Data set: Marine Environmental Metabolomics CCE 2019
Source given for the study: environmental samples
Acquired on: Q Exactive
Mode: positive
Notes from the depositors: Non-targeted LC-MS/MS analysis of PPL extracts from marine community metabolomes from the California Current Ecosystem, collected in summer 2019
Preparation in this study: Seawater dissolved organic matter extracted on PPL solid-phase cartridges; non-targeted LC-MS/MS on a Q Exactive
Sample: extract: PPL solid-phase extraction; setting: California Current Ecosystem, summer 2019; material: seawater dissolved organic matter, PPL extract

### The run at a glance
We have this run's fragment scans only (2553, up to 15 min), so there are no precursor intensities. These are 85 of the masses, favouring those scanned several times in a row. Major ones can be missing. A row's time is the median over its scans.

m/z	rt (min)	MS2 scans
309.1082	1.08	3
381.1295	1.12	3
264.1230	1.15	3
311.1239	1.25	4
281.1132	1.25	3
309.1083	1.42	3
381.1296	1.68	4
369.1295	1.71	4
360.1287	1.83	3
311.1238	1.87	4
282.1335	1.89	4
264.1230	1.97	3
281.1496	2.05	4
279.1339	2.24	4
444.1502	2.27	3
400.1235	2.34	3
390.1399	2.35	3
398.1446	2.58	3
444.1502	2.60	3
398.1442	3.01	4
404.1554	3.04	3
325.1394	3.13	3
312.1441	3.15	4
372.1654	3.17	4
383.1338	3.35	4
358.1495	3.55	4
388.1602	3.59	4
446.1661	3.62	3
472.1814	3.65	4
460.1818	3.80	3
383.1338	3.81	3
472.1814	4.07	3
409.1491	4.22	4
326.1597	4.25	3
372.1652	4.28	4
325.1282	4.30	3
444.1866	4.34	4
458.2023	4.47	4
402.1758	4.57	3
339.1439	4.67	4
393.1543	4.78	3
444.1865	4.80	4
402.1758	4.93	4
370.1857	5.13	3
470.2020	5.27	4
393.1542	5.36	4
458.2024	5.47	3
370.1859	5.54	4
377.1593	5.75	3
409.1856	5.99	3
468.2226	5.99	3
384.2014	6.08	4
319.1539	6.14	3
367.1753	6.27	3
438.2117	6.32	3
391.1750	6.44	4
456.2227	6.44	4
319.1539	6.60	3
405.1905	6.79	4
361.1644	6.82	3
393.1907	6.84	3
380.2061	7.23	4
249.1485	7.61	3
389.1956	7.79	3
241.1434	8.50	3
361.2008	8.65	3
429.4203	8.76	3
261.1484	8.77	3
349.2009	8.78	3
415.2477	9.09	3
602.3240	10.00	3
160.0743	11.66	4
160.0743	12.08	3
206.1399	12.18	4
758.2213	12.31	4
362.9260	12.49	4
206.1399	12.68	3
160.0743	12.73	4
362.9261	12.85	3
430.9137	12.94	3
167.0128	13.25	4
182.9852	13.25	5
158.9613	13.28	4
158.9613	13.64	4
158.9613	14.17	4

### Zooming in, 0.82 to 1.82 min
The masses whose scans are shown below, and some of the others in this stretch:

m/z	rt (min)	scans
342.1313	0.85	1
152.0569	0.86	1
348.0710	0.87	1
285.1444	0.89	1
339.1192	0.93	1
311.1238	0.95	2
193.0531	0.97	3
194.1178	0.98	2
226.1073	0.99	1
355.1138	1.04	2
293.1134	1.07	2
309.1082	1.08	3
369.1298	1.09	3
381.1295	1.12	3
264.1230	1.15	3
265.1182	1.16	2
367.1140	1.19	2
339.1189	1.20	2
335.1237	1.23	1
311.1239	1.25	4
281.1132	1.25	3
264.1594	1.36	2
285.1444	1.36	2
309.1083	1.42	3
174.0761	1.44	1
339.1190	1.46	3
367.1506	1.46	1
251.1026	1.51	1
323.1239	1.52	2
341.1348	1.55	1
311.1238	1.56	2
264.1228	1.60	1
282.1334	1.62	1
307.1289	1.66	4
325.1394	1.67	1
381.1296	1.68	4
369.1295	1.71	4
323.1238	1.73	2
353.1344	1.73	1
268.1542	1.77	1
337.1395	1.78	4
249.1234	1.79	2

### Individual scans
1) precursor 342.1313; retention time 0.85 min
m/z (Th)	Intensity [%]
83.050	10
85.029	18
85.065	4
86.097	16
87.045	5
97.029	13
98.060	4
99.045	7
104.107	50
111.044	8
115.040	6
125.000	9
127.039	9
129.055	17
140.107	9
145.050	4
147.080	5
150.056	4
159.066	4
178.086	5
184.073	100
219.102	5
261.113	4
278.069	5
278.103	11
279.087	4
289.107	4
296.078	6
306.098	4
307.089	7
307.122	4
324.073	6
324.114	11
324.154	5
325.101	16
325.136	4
Likely formula C12H24NO8P ([M+H]+, ion C12H25NO8P+). Likely class: Glycerophospholipids.
Assigned peaks: 184.073: C5H15NO4P+ (C7H10O4 lost); 178.086: C10H12NO2+; 159.066: C7H11O4+ (C5H14NO4P lost); 140.107: C8H14NO+; 129.055: C6H9O3+; 127.039: C6H7O3+; 125.000: C2H6O4P+; 115.040: C5H7O3+; 111.044: C6H7O2+; 104.107: C5H14NO+; 99.045: C5H7O2+; 97.029: C5H5O2+; 87.045: C4H7O2+; 86.097: C5H12N+; 85.065: C5H9O+; 85.029: C4H5O2+; 83.050: C5H7O+
Ranked candidates for C12H24NO8P [M+H]+: 0.10 CC(=O)OCC(COP(=O)([O-])OCC[N+](C)(C)C)OC(C)=O; 0.90 other

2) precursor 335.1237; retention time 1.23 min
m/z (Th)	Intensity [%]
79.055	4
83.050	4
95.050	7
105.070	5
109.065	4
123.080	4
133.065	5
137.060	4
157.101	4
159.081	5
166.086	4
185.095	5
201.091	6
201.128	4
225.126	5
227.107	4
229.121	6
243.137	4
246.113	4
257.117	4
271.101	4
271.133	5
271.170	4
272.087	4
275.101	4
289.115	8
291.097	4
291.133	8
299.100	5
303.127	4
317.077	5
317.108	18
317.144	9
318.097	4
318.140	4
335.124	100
Tentative composition C16H19N2O6+. Another ion of the same compound would help confirm this.

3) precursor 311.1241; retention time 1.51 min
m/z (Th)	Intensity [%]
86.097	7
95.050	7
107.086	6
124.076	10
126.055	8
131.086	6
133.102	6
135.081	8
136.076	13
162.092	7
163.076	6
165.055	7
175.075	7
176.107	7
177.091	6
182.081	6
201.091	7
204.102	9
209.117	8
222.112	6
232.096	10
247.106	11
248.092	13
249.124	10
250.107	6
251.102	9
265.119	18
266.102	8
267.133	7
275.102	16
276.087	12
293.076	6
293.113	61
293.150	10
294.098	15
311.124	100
Likely formula C14H18N2O6 ([M+H]+, ion C14H19N2O6+).
Assigned peaks: 311.124: precursor; 294.098: C14H16NO6+ (NH3 lost); 276.087: C14H14NO5+ (H2O + NH3 lost); 265.119: C13H17N2O4+ (CH2O2 lost); 249.124: C13H17N2O3+ (CH2O3 lost); 248.092: C13H14NO4+ (CH5NO2 lost); 232.096: C13H14NO3+ (CH5NO3 lost); 222.112: C12H16NO3+ (C2H3NO3 lost); 209.117: C12H17O3+ (C2H2N2O3 lost); 204.102: C12H14NO2+ (C2H5NO4 lost); 201.091: C13H13O2+ (CH6N2O4 lost); 182.081: C9H12NO3+ (C5H7NO3 lost); 177.091: C11H13O2+ (C3H6N2O4 lost); 176.107: C11H14NO+ (C3H5NO5 lost); 175.075: C11H11O2+ (C3H8N2O4 lost); 165.055: C9H9O3+ (C5H10N2O3 lost); 163.076: C10H11O2+ (C4H8N2O4 lost); 162.092: C10H12NO+ (C4H7NO5 lost); 136.076: C8H10NO+ (C6H9NO5 lost); 135.081: C9H11O+ (C5H8N2O5 lost); 131.086: C10H11+ (C4H8N2O6 lost); 126.055: C6H8NO2+ (C8H11NO4 lost); 124.076: C7H10NO+ (C7H9NO5 lost); 107.086: C8H11+; 95.050: C6H7O+; 86.097: C5H12N+

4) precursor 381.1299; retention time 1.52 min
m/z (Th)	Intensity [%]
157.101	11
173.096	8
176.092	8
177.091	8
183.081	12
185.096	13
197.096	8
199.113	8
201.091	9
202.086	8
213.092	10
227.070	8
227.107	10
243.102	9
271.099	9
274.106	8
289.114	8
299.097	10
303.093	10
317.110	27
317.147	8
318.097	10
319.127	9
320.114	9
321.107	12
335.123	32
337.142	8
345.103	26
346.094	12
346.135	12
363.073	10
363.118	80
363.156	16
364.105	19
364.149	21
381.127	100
Precursor loses NH3 to 364.105, H2O + NH3 to 346.094, CO2 to 337.142. Formula: undetermined. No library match.

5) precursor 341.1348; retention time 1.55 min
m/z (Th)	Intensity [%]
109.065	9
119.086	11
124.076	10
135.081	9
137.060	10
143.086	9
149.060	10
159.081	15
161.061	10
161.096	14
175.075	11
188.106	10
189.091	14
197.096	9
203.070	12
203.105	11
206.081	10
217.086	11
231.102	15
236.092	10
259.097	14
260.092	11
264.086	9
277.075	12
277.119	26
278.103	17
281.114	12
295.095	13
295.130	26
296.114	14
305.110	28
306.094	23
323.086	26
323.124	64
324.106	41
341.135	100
The ion is C15H21N2O7+. Likely class: Carboxylic acids and derivatives. This scan alone may not settle the call.
Assigned peaks: 341.135: precursor; 323.124: C15H19N2O6+ (H2O lost); 296.114: C14H18NO6+ (CH3NO lost); 295.130: C14H19N2O5+ (CH2O2 lost); 281.114: C13H17N2O5+ (C2H4O2 lost); 278.103: C14H16NO5+ (CH5NO2 lost); 277.119: C14H17N2O4+ (CH2O2 + H2O lost); 264.086: C13H14NO5+ (C2H7NO2 lost); 260.092: C14H14NO4+; 236.092: C12H14NO4+ (C3H7NO3 lost); 231.102: C14H15O3+ (CH6N2O4 lost); 217.086: C13H13O3+ (C2H8N2O4 lost); 206.081: C11H12NO3+ (C4H9NO4 lost); 203.070: C12H11O3+ (C3H10N2O4 lost); 197.096: C14H13O+; 189.091: C12H13O2+ (C3H8N2O5 lost); 175.075: C11H11O2+ (C4H10N2O5 lost); 161.096: C11H13O+ (C4H8N2O6 lost); 161.061: C10H9O2+ (C5H12N2O5 lost); 159.081: C11H11O+ (C4H10N2O6 lost); 149.060: C9H9O2+ (C6H12N2O5 lost); 143.086: C11H11+ (C4H10N2O7 lost); 137.060: C8H9O2+; 135.081: C9H11O+; 124.076: C7H10NO+; 119.086: C9H11+; 109.065: C7H9O+

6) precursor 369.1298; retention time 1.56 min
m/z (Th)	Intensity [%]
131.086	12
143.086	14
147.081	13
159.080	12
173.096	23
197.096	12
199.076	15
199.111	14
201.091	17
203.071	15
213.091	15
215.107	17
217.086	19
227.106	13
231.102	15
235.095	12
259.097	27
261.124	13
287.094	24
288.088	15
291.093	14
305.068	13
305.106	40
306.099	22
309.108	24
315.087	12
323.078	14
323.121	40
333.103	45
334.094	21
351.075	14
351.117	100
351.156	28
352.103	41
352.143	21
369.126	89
Precursor loses H2O + NH3 to 334.094. Fragments with one fitting formula: 159.080 C11H11O+, 147.081 C10H11O+, 143.086 C11H11+, 131.086 C10H11+. Formula: undetermined. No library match.

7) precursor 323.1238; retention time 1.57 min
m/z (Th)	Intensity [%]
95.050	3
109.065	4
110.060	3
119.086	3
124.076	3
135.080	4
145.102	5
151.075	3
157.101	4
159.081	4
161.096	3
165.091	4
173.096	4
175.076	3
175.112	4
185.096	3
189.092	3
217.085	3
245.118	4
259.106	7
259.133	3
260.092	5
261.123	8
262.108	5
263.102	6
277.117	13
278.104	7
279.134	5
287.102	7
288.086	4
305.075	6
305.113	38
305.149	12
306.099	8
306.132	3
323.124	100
The ion is C15H19N2O6+.

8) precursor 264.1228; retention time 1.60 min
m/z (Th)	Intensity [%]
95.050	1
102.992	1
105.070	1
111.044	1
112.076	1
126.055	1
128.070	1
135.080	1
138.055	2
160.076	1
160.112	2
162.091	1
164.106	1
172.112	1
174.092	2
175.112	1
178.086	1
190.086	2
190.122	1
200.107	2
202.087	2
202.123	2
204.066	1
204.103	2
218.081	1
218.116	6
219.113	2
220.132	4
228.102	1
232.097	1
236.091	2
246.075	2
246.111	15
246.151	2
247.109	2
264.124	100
The ion is C14H18NO4+.

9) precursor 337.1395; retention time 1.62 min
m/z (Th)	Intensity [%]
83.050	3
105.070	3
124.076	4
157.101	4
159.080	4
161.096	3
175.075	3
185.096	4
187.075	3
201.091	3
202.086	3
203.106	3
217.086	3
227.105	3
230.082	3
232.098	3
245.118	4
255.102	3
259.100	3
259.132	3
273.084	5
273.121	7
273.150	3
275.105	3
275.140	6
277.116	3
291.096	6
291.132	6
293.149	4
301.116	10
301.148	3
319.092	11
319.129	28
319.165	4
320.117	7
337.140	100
Tentative composition C16H21N2O6+.

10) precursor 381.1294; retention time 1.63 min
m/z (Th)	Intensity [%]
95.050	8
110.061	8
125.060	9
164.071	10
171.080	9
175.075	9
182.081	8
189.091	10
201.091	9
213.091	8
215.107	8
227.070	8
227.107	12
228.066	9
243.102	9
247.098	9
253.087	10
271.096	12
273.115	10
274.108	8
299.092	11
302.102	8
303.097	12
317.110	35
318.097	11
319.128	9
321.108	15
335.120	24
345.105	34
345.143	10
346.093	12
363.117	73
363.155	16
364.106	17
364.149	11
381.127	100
Precursor loses H2O + NH3 to 346.093. Fragments with one fitting formula: 171.080 C12H11O+, 125.060 C7H9O2+, 110.061 C6H8NO+. Formula: undetermined. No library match.

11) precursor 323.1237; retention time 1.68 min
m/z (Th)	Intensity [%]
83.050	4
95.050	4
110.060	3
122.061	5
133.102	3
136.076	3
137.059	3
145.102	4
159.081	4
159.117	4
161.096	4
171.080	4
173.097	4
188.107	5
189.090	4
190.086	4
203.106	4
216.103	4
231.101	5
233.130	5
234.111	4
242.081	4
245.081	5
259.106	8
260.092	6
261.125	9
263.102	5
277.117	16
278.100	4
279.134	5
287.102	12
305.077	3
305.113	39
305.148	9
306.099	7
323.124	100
The ion is C15H19N2O6+.

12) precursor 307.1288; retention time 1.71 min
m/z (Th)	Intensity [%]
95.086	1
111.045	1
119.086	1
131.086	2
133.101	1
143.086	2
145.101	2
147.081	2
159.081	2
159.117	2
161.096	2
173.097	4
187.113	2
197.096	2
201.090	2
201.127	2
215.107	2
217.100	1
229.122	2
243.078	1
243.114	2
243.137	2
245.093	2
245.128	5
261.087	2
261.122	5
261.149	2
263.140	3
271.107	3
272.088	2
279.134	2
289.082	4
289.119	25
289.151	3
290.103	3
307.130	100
Tentative composition C15H19N2O5+. This scan alone may not settle the call.
Assigned peaks: 307.130: precursor; 290.103: C15H16NO5+ (NH3 lost); 289.119: C15H17N2O4+ (H2O lost); 263.140: C14H19N2O3+ (CO2 lost); 261.087: C13H13N2O4+ (C2H6O lost); 245.093: C13H13N2O3+ (C2H6O2 lost); 243.114: C14H15N2O2+ (CH2O2 + H2O lost); 243.078: C13H11N2O3+; 215.107: C14H15O2+ (CH4N2O3 lost); 201.127: C14H17O+ (CH2N2O4 lost); 197.096: C14H13O+ (CH6N2O4 lost); 187.113: C13H15O+ (C2H4N2O4 lost); 161.096: C11H13O+ (C4H6N2O4 lost); 159.117: C12H15+ (C3H4N2O5 lost); 159.081: C11H11O+ (C4H8N2O4 lost); 147.081: C10H11O+ (C5H8N2O4 lost); 143.086: C11H11+ (C4H8N2O5 lost); 131.086: C10H11+ (C5H8N2O5 lost); 119.086: C9H11+ (C6H8N2O5 lost); 111.045: C6H7O2+ (C9H12N2O3 lost); 95.086: C7H11+

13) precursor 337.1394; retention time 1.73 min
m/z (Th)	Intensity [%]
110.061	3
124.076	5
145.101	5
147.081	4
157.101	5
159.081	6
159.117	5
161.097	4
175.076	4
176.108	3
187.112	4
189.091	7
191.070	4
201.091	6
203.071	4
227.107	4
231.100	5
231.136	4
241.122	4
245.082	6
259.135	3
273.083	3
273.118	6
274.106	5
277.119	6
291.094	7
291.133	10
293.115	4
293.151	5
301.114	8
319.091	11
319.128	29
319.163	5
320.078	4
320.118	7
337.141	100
Tentative composition C16H21N2O6+.

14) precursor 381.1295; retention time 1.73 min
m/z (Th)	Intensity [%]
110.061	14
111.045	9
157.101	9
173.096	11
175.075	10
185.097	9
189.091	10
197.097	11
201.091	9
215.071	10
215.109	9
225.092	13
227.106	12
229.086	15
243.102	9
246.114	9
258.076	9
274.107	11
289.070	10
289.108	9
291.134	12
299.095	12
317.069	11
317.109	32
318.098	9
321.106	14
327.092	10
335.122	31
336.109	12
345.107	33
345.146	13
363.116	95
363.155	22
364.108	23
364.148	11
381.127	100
Precursor loses CH3NO to 336.109. Fragments with one fitting formula: 111.045 C6H7O2+, 110.061 C6H8NO+. Formula: undetermined. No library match.

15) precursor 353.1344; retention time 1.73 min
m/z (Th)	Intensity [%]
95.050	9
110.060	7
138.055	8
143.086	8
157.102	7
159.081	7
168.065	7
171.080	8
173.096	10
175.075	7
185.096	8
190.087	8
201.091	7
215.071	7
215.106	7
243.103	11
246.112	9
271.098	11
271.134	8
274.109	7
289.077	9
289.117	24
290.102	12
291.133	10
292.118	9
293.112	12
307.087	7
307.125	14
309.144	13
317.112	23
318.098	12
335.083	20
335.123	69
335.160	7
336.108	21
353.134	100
Tentative composition C16H21N2O7+.

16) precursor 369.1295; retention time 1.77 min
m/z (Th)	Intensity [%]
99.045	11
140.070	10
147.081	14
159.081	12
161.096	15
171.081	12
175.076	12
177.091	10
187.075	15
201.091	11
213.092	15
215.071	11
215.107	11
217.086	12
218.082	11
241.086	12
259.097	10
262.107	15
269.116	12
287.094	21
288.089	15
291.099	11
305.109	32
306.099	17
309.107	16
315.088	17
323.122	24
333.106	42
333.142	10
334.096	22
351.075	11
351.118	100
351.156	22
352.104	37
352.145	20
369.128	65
Precursor loses NH3 to 352.104. Fragments with one fitting formula: 161.096 C11H13O+, 99.045 C5H7O2+. Formula: undetermined. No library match.

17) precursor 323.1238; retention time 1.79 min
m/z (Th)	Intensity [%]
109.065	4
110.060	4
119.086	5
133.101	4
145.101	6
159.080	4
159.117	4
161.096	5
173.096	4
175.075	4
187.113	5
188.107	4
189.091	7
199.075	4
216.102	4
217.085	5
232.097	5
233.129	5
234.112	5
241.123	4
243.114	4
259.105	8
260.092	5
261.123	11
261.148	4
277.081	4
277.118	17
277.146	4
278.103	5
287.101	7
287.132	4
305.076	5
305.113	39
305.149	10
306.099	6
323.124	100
The ion is C15H19N2O6+.

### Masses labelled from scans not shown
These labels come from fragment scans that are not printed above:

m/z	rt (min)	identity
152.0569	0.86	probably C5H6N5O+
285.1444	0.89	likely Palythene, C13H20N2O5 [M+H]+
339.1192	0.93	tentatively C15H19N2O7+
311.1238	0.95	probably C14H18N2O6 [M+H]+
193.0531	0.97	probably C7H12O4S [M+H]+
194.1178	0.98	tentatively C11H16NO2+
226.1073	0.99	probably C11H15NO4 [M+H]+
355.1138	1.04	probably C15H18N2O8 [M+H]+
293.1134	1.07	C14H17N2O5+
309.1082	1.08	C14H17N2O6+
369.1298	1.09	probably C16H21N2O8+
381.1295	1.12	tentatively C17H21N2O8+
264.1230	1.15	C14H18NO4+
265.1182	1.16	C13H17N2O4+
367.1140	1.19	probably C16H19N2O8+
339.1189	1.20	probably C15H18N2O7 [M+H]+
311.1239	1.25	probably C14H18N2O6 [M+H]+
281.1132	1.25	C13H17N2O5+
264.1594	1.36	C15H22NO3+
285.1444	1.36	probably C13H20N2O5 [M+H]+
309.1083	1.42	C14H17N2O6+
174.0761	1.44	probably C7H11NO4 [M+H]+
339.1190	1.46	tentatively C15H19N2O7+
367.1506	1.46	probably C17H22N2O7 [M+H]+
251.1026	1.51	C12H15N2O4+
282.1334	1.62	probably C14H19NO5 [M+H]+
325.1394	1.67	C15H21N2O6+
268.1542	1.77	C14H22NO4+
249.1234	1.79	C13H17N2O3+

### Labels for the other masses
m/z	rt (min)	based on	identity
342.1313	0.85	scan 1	probably C12H24NO8P [M+H]+
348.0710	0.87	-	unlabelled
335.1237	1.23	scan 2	tentatively C16H19N2O6+
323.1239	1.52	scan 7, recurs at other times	probably C15H19N2O6+ (perhaps background, or a peak's tail)
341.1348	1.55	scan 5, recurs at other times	probably C15H21N2O7+ (perhaps background, or a peak's tail)
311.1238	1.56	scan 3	probably C14H18N2O6 [M+H]+
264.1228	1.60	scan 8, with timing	probably [M+H-H2O]+ of the molecule that gives 282.1334 (C14H19NO5)
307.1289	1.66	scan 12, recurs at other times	tentatively C15H19N2O5+ (perhaps background, or a peak's tail)
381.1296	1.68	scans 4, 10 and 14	unlabelled
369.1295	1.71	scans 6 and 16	unlabelled
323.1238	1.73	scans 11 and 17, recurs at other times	probably C15H19N2O6+ (perhaps background, or a peak's tail)
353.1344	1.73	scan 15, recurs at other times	tentatively C16H21N2O7+ (perhaps background, or a peak's tail)
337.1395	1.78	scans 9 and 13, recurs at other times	tentatively C16H21N2O6+ (perhaps background, or a peak's tail)

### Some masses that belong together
- At 1.62 min, 2 masses probably come from one molecule, C14H19NO5: 282.1334 [M+H]+ and 264.1228 [M+H-H2O]+.